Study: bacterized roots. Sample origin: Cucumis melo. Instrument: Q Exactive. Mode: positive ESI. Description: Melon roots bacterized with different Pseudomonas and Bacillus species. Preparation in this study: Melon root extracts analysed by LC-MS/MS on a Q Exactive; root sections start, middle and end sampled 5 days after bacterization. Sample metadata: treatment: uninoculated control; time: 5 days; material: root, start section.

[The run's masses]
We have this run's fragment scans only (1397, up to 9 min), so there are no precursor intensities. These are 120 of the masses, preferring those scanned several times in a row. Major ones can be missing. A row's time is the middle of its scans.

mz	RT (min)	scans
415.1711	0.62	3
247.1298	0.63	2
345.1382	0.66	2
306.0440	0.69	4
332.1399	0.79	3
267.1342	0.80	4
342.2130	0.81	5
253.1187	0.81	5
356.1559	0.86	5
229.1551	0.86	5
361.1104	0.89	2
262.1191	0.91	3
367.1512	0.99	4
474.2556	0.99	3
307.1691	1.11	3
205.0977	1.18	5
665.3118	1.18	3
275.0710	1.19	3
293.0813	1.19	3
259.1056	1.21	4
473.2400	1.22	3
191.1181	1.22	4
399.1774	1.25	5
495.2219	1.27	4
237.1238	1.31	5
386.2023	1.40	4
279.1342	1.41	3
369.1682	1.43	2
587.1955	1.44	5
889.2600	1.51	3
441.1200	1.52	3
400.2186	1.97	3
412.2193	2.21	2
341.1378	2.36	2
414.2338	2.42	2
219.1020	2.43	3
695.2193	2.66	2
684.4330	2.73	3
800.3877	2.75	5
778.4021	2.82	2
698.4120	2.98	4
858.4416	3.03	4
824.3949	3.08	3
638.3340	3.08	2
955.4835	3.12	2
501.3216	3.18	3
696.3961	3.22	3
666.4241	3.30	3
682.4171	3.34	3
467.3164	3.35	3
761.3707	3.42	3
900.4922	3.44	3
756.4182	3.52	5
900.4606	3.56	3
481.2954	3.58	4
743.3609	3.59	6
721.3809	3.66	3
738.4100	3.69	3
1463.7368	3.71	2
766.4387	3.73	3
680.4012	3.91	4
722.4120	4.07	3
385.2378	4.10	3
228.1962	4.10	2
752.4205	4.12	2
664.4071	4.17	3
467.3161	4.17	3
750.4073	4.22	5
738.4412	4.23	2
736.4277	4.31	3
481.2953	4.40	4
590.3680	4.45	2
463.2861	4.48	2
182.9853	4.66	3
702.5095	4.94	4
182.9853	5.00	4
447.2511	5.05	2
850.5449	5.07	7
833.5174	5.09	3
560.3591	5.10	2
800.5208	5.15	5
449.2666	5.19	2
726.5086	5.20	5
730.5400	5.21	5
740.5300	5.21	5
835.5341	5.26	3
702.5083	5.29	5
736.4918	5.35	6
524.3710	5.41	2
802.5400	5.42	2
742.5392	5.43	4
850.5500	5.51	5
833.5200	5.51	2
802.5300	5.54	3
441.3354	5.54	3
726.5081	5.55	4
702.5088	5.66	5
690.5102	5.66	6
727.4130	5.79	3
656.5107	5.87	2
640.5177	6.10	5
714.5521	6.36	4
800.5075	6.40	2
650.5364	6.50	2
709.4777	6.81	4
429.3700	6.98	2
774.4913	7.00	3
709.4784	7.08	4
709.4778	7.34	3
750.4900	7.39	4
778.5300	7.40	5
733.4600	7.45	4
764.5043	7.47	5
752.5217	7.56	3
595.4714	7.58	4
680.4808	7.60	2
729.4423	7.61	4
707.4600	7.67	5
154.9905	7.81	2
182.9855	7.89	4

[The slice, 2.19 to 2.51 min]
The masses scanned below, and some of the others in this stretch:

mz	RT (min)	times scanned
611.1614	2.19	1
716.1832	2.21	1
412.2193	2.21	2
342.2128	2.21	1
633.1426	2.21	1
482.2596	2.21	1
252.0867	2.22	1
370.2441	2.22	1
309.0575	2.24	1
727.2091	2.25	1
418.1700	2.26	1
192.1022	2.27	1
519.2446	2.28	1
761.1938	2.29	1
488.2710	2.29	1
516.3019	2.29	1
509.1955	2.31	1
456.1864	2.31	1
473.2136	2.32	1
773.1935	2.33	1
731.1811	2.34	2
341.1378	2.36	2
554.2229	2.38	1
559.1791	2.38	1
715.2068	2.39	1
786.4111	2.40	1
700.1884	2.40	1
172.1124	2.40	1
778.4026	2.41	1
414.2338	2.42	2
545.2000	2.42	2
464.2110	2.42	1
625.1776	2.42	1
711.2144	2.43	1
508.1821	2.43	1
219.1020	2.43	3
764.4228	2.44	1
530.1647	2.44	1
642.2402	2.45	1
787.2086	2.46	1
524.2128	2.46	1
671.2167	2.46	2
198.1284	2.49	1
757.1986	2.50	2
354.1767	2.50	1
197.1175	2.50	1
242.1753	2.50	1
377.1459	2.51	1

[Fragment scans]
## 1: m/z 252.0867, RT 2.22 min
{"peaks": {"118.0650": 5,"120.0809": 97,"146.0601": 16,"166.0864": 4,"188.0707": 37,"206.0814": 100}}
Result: Likely n-carboxyacetyl-d-phenylalanine, O=C(O)CC(=O)NC(Cc1ccccc1)C(=O)O (C12H13NO5, [M+H]+).
Assigned peaks: 206.0814 C11H12NO3+ | 188.0707 C11H10NO2+ | 146.0601 C9H8NO+ | 120.0809 C8H10N+ phenylalanine immonium | 118.0650 C8H8N+
Possible structures for C12H13NO5 [M+H]+ (probability): 0.75 n-carboxyacetyl-d-phenylalanine, O=C(O)CC(=O)NC(Cc1ccccc1)C(=O)O | 0.25 other

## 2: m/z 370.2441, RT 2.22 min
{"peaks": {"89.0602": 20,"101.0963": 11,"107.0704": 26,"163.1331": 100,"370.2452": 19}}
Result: Tentative formulas, best first: C16H36NO8+, score 0.77. Top candidate: [M+NH4]+ of C16H32O8. Assuming C16H36NO8+: fragments: 163.1331 C8H19O3+, 107.0704 C4H11O3+, 101.0963 C6H13O+, 89.0602 C4H9O2+.

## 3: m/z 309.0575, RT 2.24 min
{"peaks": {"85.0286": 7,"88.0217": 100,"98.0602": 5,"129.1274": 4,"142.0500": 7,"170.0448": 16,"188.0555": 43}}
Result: Tentative formulas, best first: C10H17N2O5S2+, score 0.69. Top candidate: [M+H]+ of C10H16N2O5S2. Assuming C10H17N2O5S2+: fragments: 170.0448 C7H8NO4+, 142.0500 C6H8NO3+, 129.1274 C8H17O+, 98.0602 C5H8NO+, 88.0217 C3H6NS+, 85.0286 C4H5O2+.

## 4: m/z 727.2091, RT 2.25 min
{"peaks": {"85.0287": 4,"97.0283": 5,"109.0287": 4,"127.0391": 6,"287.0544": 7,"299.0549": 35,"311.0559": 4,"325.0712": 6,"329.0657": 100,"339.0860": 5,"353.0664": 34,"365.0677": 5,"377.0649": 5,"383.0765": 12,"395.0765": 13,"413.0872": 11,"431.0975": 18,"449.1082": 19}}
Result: C32H39O19+; most likely C32H38O19 as [M+H]+. No structure assigned. Likely class: Flavonoids.
Assigned peaks: 449.1082 C21H21O11+ | 431.0975 C21H19O10+ | 413.0872 C21H17O9+ | 395.0765 C21H15O8+ | 383.0765 C20H15O8+ | 377.0649 C21H13O7+ | 353.0664 C19H13O7+ | 339.0860 C19H15O6+ | 329.0657 C17H13O7+ | 325.0712 C18H13O6+ | 311.0559 C17H11O6+ | 299.0549 C16H11O6+ | 287.0544 C15H11O6+ | 127.0391 C6H7O3+ | 109.0287 C6H5O2+ | 97.0283 C5H5O2+ | 85.0287 C4H5O2+

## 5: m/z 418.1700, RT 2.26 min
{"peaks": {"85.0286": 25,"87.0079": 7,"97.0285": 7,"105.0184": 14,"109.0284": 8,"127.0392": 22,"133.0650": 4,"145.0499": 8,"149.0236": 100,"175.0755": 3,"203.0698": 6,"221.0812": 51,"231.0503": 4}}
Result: C18H28NO10+; most likely C18H24O10 as [M+NH4]+. No structure assigned.
Assigned peaks: 221.0812 C12H13O4+ | 203.0698 C12H11O3+ | 149.0236 C8H5O3+ | 145.0499 C6H9O4+ | 127.0392 C6H7O3+ | 109.0284 C6H5O2+ | 105.0184 C3H5O4+ | 97.0285 C5H5O2+ | 87.0079 C3H3O3+ | 85.0286 C4H5O2+

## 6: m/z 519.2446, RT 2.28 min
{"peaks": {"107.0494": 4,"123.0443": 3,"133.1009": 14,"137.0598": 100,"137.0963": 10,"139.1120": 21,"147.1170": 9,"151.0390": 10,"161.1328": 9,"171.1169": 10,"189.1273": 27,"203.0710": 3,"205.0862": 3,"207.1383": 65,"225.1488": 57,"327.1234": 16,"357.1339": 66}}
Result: C24H39O12+; most likely C24H38O12 as [M+H]+. No structure assigned.
Assigned peaks: 225.1488 C13H21O3+ | 207.1383 C13H19O2+ | 189.1273 C13H17O+ | 171.1169 C13H15+ | 161.1328 C12H17+ | 151.0390 C8H7O3+ | 147.1170 C11H15+ | 139.1120 C9H15O+ | 137.0963 C9H13O+ | 137.0598 C8H9O2+ | 133.1009 C10H13+

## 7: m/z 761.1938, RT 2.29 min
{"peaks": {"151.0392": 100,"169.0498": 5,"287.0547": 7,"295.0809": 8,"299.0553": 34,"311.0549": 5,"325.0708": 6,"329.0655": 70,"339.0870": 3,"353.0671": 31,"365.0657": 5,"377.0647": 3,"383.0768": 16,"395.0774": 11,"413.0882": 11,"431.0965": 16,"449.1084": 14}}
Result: C35H37O19+; most likely C35H36O19 as [M+H]+. No structure assigned.
Assigned peaks: 449.1084 C21H21O11+ | 431.0965 C21H19O10+ | 413.0882 C21H17O9+ | 395.0774 C21H15O8+ | 383.0768 C20H15O8+ | 365.0657 C20H13O7+ | 353.0671 C19H13O7+ | 329.0655 C17H13O7+ | 325.0708 C18H13O6+ | 311.0549 C17H11O6+ | 299.0553 C16H11O6+ | 295.0809 C14H15O7+ | 287.0547 C15H11O6+ | 169.0498 C8H9O4+ | 151.0392 C8H7O3+
Possible structures for C35H36O19 [M+H]+ (probability): 0.16 COc1cc(C(=O)OCC2OC(OC3C(c4c(O)cc5oc(-c6ccc(O)c(O)c6)cc(=O)c5c4O)OC(CO)C(O)C3O)C(O)C(O)C2O)ccc1O (in silico) | 0.06 COc1cc(C(=O)OCC2OC(Oc3cc4oc(-c5ccc(O)c(O)c5)cc(=O)c4c(O)c3C3OC(CO)C(O)C(O)C3O)C(O)C(O)C2O)ccc1O (in silico) | 0.78 other

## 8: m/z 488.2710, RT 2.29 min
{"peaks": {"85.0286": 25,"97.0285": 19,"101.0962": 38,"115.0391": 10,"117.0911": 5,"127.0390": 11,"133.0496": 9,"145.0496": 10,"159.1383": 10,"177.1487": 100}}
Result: Best ion formula, uncertain: C20H42NO12+.
Assigned peaks: 177.1487 C9H21O3+ | 159.1383 C9H19O2+ | 145.0496 C6H9O4+ | 133.0496 C5H9O4+ | 127.0390 C6H7O3+ | 117.0911 C6H13O2+ | 115.0391 C5H7O3+ | 101.0962 C6H13O+ | 97.0285 C5H5O2+ | 85.0286 C4H5O2+

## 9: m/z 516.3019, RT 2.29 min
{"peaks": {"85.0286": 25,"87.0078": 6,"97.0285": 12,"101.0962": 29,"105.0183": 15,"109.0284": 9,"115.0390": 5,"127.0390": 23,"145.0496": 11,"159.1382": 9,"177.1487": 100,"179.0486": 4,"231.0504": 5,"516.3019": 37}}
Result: C22H46NO12+; most likely C22H42O12 as [M+NH4]+. No structure assigned.
Assigned peaks: 516.3019 C22H46NO12+ (precursor) | 231.0504 C9H11O7+ | 177.1487 C9H21O3+ | 159.1382 C9H19O2+ | 145.0496 C6H9O4+ | 127.0390 C6H7O3+ | 115.0390 C5H7O3+ | 109.0284 C6H5O2+ | 105.0183 C3H5O4+ | 101.0962 C6H13O+ | 97.0285 C5H5O2+ | 87.0078 C3H3O3+ | 85.0286 C4H5O2+

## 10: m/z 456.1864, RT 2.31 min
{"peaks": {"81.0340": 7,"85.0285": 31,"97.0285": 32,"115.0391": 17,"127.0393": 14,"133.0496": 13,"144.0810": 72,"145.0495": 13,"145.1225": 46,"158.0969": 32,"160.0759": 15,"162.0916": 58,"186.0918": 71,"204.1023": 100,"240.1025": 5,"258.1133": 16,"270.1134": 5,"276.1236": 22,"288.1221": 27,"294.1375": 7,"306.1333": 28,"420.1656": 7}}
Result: Composition C21H30NO10+; not identified further.
Assigned peaks: 420.1656 C21H26NO8+ | 306.1333 C16H20NO5+ | 288.1221 C16H18NO4+ | 276.1236 C15H18NO4+ | 258.1133 C15H16NO3+ | 240.1025 C15H14NO2+ | 204.1023 C12H14NO2+ | 186.0918 C12H12NO+ | 162.0916 C10H12NO+ | 160.0759 C10H10NO+ | 158.0969 C11H12N+ | 145.1225 C8H17O2+ | 145.0495 C6H9O4+ | 144.0810 C10H10N+ | 133.0496 C5H9O4+ | 127.0393 C6H7O3+ | 115.0391 C5H7O3+ | 97.0285 C5H5O2+ | 85.0285 C4H5O2+ | 81.0340 C5H5O+

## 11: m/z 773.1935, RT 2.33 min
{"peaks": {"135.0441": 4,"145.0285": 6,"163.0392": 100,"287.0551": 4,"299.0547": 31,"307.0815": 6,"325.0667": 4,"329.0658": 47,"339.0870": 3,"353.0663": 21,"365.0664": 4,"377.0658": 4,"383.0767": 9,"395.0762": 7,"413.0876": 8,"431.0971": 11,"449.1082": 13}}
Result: C36H37O19+; most likely C36H36O19 as [M+H]+. No structure assigned.
Assigned peaks: 449.1082 C21H21O11+ | 431.0971 C21H19O10+ | 413.0876 C21H17O9+ | 395.0762 C21H15O8+ | 383.0767 C20H15O8+ | 353.0663 C19H13O7+ | 329.0658 C17H13O7+ | 307.0815 C15H15O7+ | 299.0547 C16H11O6+ | 287.0551 C15H11O6+ | 163.0392 C9H7O3+ | 145.0285 C9H5O2+ | 135.0441 C8H7O2+
Possible structures for C36H36O19 [M+H]+ (probability): 0.14 O=C(C=Cc1ccc(O)c(O)c1)OCC1OC(OC2C(c3c(O)cc4oc(-c5ccc(O)c(O)c5)cc(=O)c4c3O)OC(CO)C(O)C2O)C(O)C(O)C1O (in silico) | 0.06 O=C(C=Cc1ccc(O)c(O)c1)OCC1OC(Oc2cc3oc(-c4ccc(O)c(O)c4)cc(=O)c3c(O)c2C2OC(CO)C(O)C(O)C2O)C(O)C(O)C1O (in silico) | 0.80 other

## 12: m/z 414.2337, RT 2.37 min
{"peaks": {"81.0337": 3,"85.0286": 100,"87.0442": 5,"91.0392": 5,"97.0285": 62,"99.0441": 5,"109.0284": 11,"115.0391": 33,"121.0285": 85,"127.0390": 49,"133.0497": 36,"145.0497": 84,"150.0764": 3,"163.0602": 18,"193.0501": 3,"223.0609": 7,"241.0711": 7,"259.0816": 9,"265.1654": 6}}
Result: Tentatively hexyl 6-O-pentopyranosylhexopyranoside, CCCCCCOC1OC(COC2OCC(O)C(O)C2O)C(O)C(O)C1O or a related isomer (C17H32O10, [M+NH4]+). Likely class: Fatty Acyls.
Assigned peaks: 265.1654 C12H25O6+ | 223.0609 C11H11O5+ | 163.0602 C6H11O5+ | 145.0497 C6H9O4+ | 133.0497 C5H9O4+ | 127.0390 C6H7O3+ | 121.0285 C7H5O2+ | 115.0391 C5H7O3+ | 109.0284 C6H5O2+ | 99.0441 C5H7O2+ | 97.0285 C5H5O2+ | 91.0392 C3H7O3+ | 87.0442 C4H7O2+ | 85.0286 C4H5O2+
Possible structures for C17H32O10 [M+NH4]+ (probability): 0.42 hexyl 6-O-pentopyranosylhexopyranoside, CCCCCCOC1OC(COC2OCC(O)C(O)C2O)C(O)C(O)C1O | 0.09 1-Hexanol arabinosylglucoside, CCCCCCOC1OC(COC2OC(CO)C(O)C2O)C(O)C(O)C1O | 0.49 other

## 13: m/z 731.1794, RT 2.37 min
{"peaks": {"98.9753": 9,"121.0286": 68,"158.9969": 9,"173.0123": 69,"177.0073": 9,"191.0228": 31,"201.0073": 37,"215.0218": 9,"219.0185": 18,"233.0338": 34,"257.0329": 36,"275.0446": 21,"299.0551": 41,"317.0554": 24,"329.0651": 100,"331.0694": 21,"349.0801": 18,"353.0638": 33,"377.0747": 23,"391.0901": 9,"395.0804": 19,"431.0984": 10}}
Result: Best ion formula, uncertain: C34H35O18+. A better scan would help confirm this.

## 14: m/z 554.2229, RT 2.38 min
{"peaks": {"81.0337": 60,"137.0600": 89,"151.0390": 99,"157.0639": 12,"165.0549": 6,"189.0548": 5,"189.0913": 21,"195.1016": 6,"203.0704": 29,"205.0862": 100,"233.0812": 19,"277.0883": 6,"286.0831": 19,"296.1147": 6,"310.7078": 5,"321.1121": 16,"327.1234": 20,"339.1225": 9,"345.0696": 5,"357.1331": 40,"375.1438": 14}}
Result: C26H36NO12+; most likely C26H32O12 as [M+NH4]+. No structure assigned.
Assigned peaks: 375.1438 C20H23O7+ | 357.1331 C20H21O6+ | 327.1234 C19H19O5+ | 286.0831 C16H14O5+• | 233.0812 C13H13O4+ | 205.0862 C12H13O3+ | 203.0704 C12H11O3+ | 195.1016 C11H15O3+ | 189.0913 C12H13O2+ | 189.0548 C11H9O3+ | 165.0549 C9H9O3+ | 151.0390 C8H7O3+ | 137.0600 C8H9O2+ | 81.0337 C5H5O+
Possible structures for C26H32O12 [M+NH4]+ (probability): 0.28 1-Hydroxypinoresinol 1-O-glucoside, COc1cc(C2OCC3(OC4OC(CO)C(O)C(O)C4O)C(c4ccc(O)c(OC)c4)OCC23)ccc1O | 0.10 COc1cc(C2OCC(C(=O)c3ccc(OC4OC(CO)C(O)C(O)C4O)c(OC)c3)C2CO)ccc1O | 0.04 4beta-[(beta-glucopyranosyl)hydroxy]-pinoresinol, COc1cc(C2OC(OC3OC(CO)C(O)C(O)C3O)C3C(c4ccc(O)c(OC)c4)OCC23)ccc1O | 0.04 COc1cc(C(=O)C2COC(c3ccc(OC4OC(CO)C(O)C(O)C4O)c(OC)c3)C2CO)ccc1O | 0.54 other

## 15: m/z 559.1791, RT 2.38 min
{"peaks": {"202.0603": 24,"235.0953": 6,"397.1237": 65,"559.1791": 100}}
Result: Elutes with scan 14, and together they fit one molecule, C26H32O12, as [M+NH4]+ there and [M+Na]+ here. That would make the ion C26H32NaO12+.

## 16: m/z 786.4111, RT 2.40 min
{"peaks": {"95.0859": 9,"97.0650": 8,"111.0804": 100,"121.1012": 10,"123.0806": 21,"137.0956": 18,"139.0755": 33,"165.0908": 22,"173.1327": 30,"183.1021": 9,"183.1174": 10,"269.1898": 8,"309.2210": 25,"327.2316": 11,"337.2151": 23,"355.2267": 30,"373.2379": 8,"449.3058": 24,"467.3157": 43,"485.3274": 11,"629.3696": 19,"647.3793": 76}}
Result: By mass alone: 173.1327 C13H17+, 123.0806 C8H11O+, 111.0804 C7H11O+, 97.0650 C6H9O+, 95.0859 C7H11+.

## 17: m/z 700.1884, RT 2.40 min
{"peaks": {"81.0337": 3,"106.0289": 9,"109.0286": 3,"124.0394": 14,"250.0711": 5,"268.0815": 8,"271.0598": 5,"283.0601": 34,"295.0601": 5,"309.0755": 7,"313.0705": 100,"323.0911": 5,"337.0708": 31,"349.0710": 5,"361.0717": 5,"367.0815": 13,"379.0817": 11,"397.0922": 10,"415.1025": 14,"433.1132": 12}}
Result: C33H34NO16+; most likely C33H33NO16 as [M+H]+. No structure assigned.
Assigned peaks: 433.1132 C21H21O10+ | 415.1025 C21H19O9+ | 397.0922 C21H17O8+ | 379.0817 C21H15O7+ | 367.0815 C20H15O7+ | 361.0717 C21H13O6+ | 349.0710 C20H13O6+ | 337.0708 C19H13O6+ | 323.0911 C19H15O5+ | 313.0705 C17H13O6+ | 309.0755 C18H13O5+ | 295.0601 C17H11O5+ | 283.0601 C16H11O5+ | 271.0598 C15H11O5+ | 268.0815 C12H14NO6+ | 250.0711 C12H12NO5+ | 124.0394 C6H6NO2+ | 106.0289 C6H4NO+

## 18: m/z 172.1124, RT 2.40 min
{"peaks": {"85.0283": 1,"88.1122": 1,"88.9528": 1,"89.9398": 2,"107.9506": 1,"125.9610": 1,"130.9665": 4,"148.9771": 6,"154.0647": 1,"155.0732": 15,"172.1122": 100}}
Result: Best ion formula, uncertain: C12H14N+.

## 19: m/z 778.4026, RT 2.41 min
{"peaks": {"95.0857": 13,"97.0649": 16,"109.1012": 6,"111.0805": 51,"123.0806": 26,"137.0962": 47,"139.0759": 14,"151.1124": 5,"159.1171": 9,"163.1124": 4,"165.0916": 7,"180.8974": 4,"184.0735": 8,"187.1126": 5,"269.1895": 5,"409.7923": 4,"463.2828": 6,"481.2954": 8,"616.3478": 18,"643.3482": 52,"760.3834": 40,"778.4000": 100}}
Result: Neutral losses: C6H10O5 to 616.3478. By mass alone: 165.0916 C10H13O2+, 163.1124 C11H15O+, 159.1171 C12H15+, 151.1124 C10H15O+, 139.0759 C8H11O2+, 137.0962 C9H13O+, 123.0806 C8H11O+, 111.0805 C7H11O+, 109.1012 C8H13+, 97.0649 C6H9O+, 95.0857 C7H11+.

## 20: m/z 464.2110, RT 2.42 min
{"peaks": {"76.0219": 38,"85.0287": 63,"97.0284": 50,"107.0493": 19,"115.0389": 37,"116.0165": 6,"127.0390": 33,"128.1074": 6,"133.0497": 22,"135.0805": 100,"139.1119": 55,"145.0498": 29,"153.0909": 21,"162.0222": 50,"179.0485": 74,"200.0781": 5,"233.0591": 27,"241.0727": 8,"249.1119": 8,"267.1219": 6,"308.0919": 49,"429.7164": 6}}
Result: By mass alone: 145.0498 C6H9O4+, 139.1119 C9H15O+, 135.0805 C9H11O+, 128.1074 C7H14NO+, 127.0390 C6H7O3+, 115.0389 C5H7O3+, 107.0493 C7H7O+, 97.0284 C5H5O2+, 85.0287 C4H5O2+.

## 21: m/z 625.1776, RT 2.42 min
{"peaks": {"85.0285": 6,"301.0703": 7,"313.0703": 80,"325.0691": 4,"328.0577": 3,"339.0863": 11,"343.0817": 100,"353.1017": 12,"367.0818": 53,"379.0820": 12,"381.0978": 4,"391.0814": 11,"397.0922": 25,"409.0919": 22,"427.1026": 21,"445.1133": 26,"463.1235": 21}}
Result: Composition C28H33O16+; not identified further.
Assigned peaks: 463.1235 C22H23O11+ | 445.1133 C22H21O10+ | 427.1026 C22H19O9+ | 397.0922 C21H17O8+ | 381.0978 C21H17O7+ | 367.0818 C20H15O7+ | 353.1017 C20H17O6+ | 343.0817 C18H15O7+ | 339.0863 C19H15O6+ | 313.0703 C17H13O6+ | 301.0703 C16H13O6+ | 85.0285 C4H5O2+

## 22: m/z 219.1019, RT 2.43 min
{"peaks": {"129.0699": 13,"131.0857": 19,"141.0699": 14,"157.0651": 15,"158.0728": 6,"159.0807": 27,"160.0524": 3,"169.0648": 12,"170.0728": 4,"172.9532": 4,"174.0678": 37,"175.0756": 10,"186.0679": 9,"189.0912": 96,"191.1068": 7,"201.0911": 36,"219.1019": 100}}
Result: Composition C13H15O3+; not identified further.
Assigned peaks: 219.1019 C13H15O3+ (precursor) | 201.0911 C13H13O2+ | 191.1068 C12H15O2+ | 189.0912 C12H13O2+ | 175.0756 C11H11O2+ | 174.0678 C11H10O2+• | 169.0648 C12H9O+ | 159.0807 C11H11O+ | 157.0651 C11H9O+ | 141.0699 C11H9+ | 131.0857 C10H11+ | 129.0699 C10H9+

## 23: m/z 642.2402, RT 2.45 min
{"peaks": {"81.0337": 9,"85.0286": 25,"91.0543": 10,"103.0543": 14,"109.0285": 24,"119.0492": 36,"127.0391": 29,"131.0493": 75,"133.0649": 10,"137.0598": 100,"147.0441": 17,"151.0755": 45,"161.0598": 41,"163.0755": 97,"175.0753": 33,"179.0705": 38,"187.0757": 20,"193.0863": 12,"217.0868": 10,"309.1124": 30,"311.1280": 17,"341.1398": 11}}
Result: C29H40NO15+; most likely C29H36O15 as [M+NH4]+. No structure assigned.
Assigned peaks: 341.1398 C20H21O5+ | 311.1280 C19H19O4+ | 309.1124 C19H17O4+ | 217.0868 C13H13O3+ | 193.0863 C11H13O3+ | 187.0757 C12H11O2+ | 179.0705 C10H11O3+ | 175.0753 C11H11O2+ | 163.0755 C10H11O2+ | 161.0598 C10H9O2+ | 151.0755 C9H11O2+ | 147.0441 C9H7O2+ | 137.0598 C8H9O2+ | 133.0649 C9H9O+ | 131.0493 C9H7O+ | 127.0391 C6H7O3+ | 119.0492 C8H7O+ | 109.0285 C6H5O2+ | 103.0543 C8H7+ | 91.0543 C7H7+ | 85.0286 C4H5O2+ | 81.0337 C5H5O+
Possible structures for C29H36O15 [M+NH4]+ (probability): 0.06 COc1cc(C=CCO)ccc1OC(CO)C(O)c1ccc(OC2OC(COC(=O)CC(=O)O)C(O)C(O)C2O)c(OC)c1 (in silico) | 0.04 COc1cc(C(OC2OC(COC(=O)CC(=O)O)C(O)C(O)C2O)C(CO)Oc2ccc(C=CCO)cc2OC)ccc1O (in silico) | 0.90 other

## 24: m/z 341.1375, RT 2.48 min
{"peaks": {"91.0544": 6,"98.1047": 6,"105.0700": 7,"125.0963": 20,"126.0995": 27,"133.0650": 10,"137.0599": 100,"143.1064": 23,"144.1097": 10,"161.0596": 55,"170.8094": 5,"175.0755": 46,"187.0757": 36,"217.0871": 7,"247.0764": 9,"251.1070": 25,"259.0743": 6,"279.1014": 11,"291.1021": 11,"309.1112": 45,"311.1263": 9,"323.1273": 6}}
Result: Composition C20H21O5+; not identified further.
Assigned peaks: 323.1273 C20H19O4+ | 309.1112 C19H17O4+ | 291.1021 C19H15O3+ | 279.1014 C18H15O3+ | 251.1070 C17H15O2+ | 247.0764 C17H11O2+ | 217.0871 C13H13O3+ | 187.0757 C12H11O2+ | 175.0755 C11H11O2+ | 161.0596 C10H9O2+ | 143.1064 C8H15O2+ | 137.0599 C8H9O2+ | 133.0650 C9H9O+ | 125.0963 C8H13O+ | 105.0700 C8H9+ | 91.0544 C7H7+

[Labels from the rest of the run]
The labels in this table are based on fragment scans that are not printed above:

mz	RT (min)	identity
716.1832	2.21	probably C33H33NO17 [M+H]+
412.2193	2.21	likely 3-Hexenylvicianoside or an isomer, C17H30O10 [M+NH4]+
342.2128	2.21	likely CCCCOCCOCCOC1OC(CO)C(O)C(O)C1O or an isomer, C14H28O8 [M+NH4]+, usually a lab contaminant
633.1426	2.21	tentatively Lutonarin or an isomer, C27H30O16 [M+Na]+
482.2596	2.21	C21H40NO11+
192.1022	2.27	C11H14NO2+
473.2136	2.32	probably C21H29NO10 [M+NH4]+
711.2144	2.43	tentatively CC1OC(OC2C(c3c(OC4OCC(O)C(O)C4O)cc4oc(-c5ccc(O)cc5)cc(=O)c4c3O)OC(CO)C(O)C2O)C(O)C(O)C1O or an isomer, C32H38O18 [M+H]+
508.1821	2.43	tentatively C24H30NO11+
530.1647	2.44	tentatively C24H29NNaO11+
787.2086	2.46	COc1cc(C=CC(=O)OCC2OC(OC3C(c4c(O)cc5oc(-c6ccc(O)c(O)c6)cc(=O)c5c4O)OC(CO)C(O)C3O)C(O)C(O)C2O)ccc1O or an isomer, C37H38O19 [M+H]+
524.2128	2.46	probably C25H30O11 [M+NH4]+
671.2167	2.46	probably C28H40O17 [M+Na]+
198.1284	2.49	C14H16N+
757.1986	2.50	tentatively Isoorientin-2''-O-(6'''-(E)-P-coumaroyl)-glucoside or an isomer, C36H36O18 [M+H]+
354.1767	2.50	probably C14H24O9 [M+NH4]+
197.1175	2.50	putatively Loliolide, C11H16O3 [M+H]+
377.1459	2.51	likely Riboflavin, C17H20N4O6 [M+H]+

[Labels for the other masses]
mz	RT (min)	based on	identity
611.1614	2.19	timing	probably [M+H]+ of the molecule that gives 633.1426 (tentatively Lutonarin or an isomer)
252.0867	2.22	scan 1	likely n-carboxyacetyl-d-phenylalanine, C12H13NO5 [M+H]+
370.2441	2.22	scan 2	no label
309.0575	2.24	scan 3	no label
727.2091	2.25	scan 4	probably C32H38O19 [M+H]+
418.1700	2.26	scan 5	probably C18H24O10 [M+NH4]+
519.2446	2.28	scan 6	probably C24H38O12 [M+H]+
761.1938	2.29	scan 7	probably C35H36O19 [M+H]+
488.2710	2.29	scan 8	tentatively C20H42NO12+
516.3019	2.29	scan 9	probably C22H42O12 [M+NH4]+
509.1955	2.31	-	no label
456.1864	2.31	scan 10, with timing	probably [M+H]+ of the molecule that gives 473.2136 (C21H29NO10)
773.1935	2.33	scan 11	probably C36H36O19 [M+H]+
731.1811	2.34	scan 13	tentatively C34H35O18+
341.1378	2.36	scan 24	C20H21O5+
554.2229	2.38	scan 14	probably C26H32O12 [M+NH4]+
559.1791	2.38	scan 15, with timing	probably [M+Na]+ of the molecule that gives 554.2229 (C26H32O12)
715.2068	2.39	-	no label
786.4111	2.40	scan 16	no label
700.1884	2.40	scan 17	probably C33H33NO16 [M+H]+
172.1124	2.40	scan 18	tentatively C12H14N+
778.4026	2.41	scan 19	no label
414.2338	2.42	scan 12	tentatively hexyl 6-O-pentopyranosylhexopyranoside or an isomer, C17H32O10 [M+NH4]+
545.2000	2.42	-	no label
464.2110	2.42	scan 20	no label
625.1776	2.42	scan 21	C28H33O16+
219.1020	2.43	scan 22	C13H15O3+
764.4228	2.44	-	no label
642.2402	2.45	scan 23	probably C29H36O15 [M+NH4]+
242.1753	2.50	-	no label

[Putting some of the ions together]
- At 2.21 min, 2 masses probably come from one molecule, tentatively Lutonarin or an isomer (C27H30O16): 633.1426 [M+Na]+ and 611.1614 [M+H]+.
- At 2.32 min, 2 masses probably come from one molecule, C21H29NO10: 473.2136 [M+NH4]+ and 456.1864 [M+H]+.
- At 2.38 min, 2 masses probably come from one molecule, C26H32O12: 554.2229 [M+NH4]+ and 559.1791 [M+Na]+.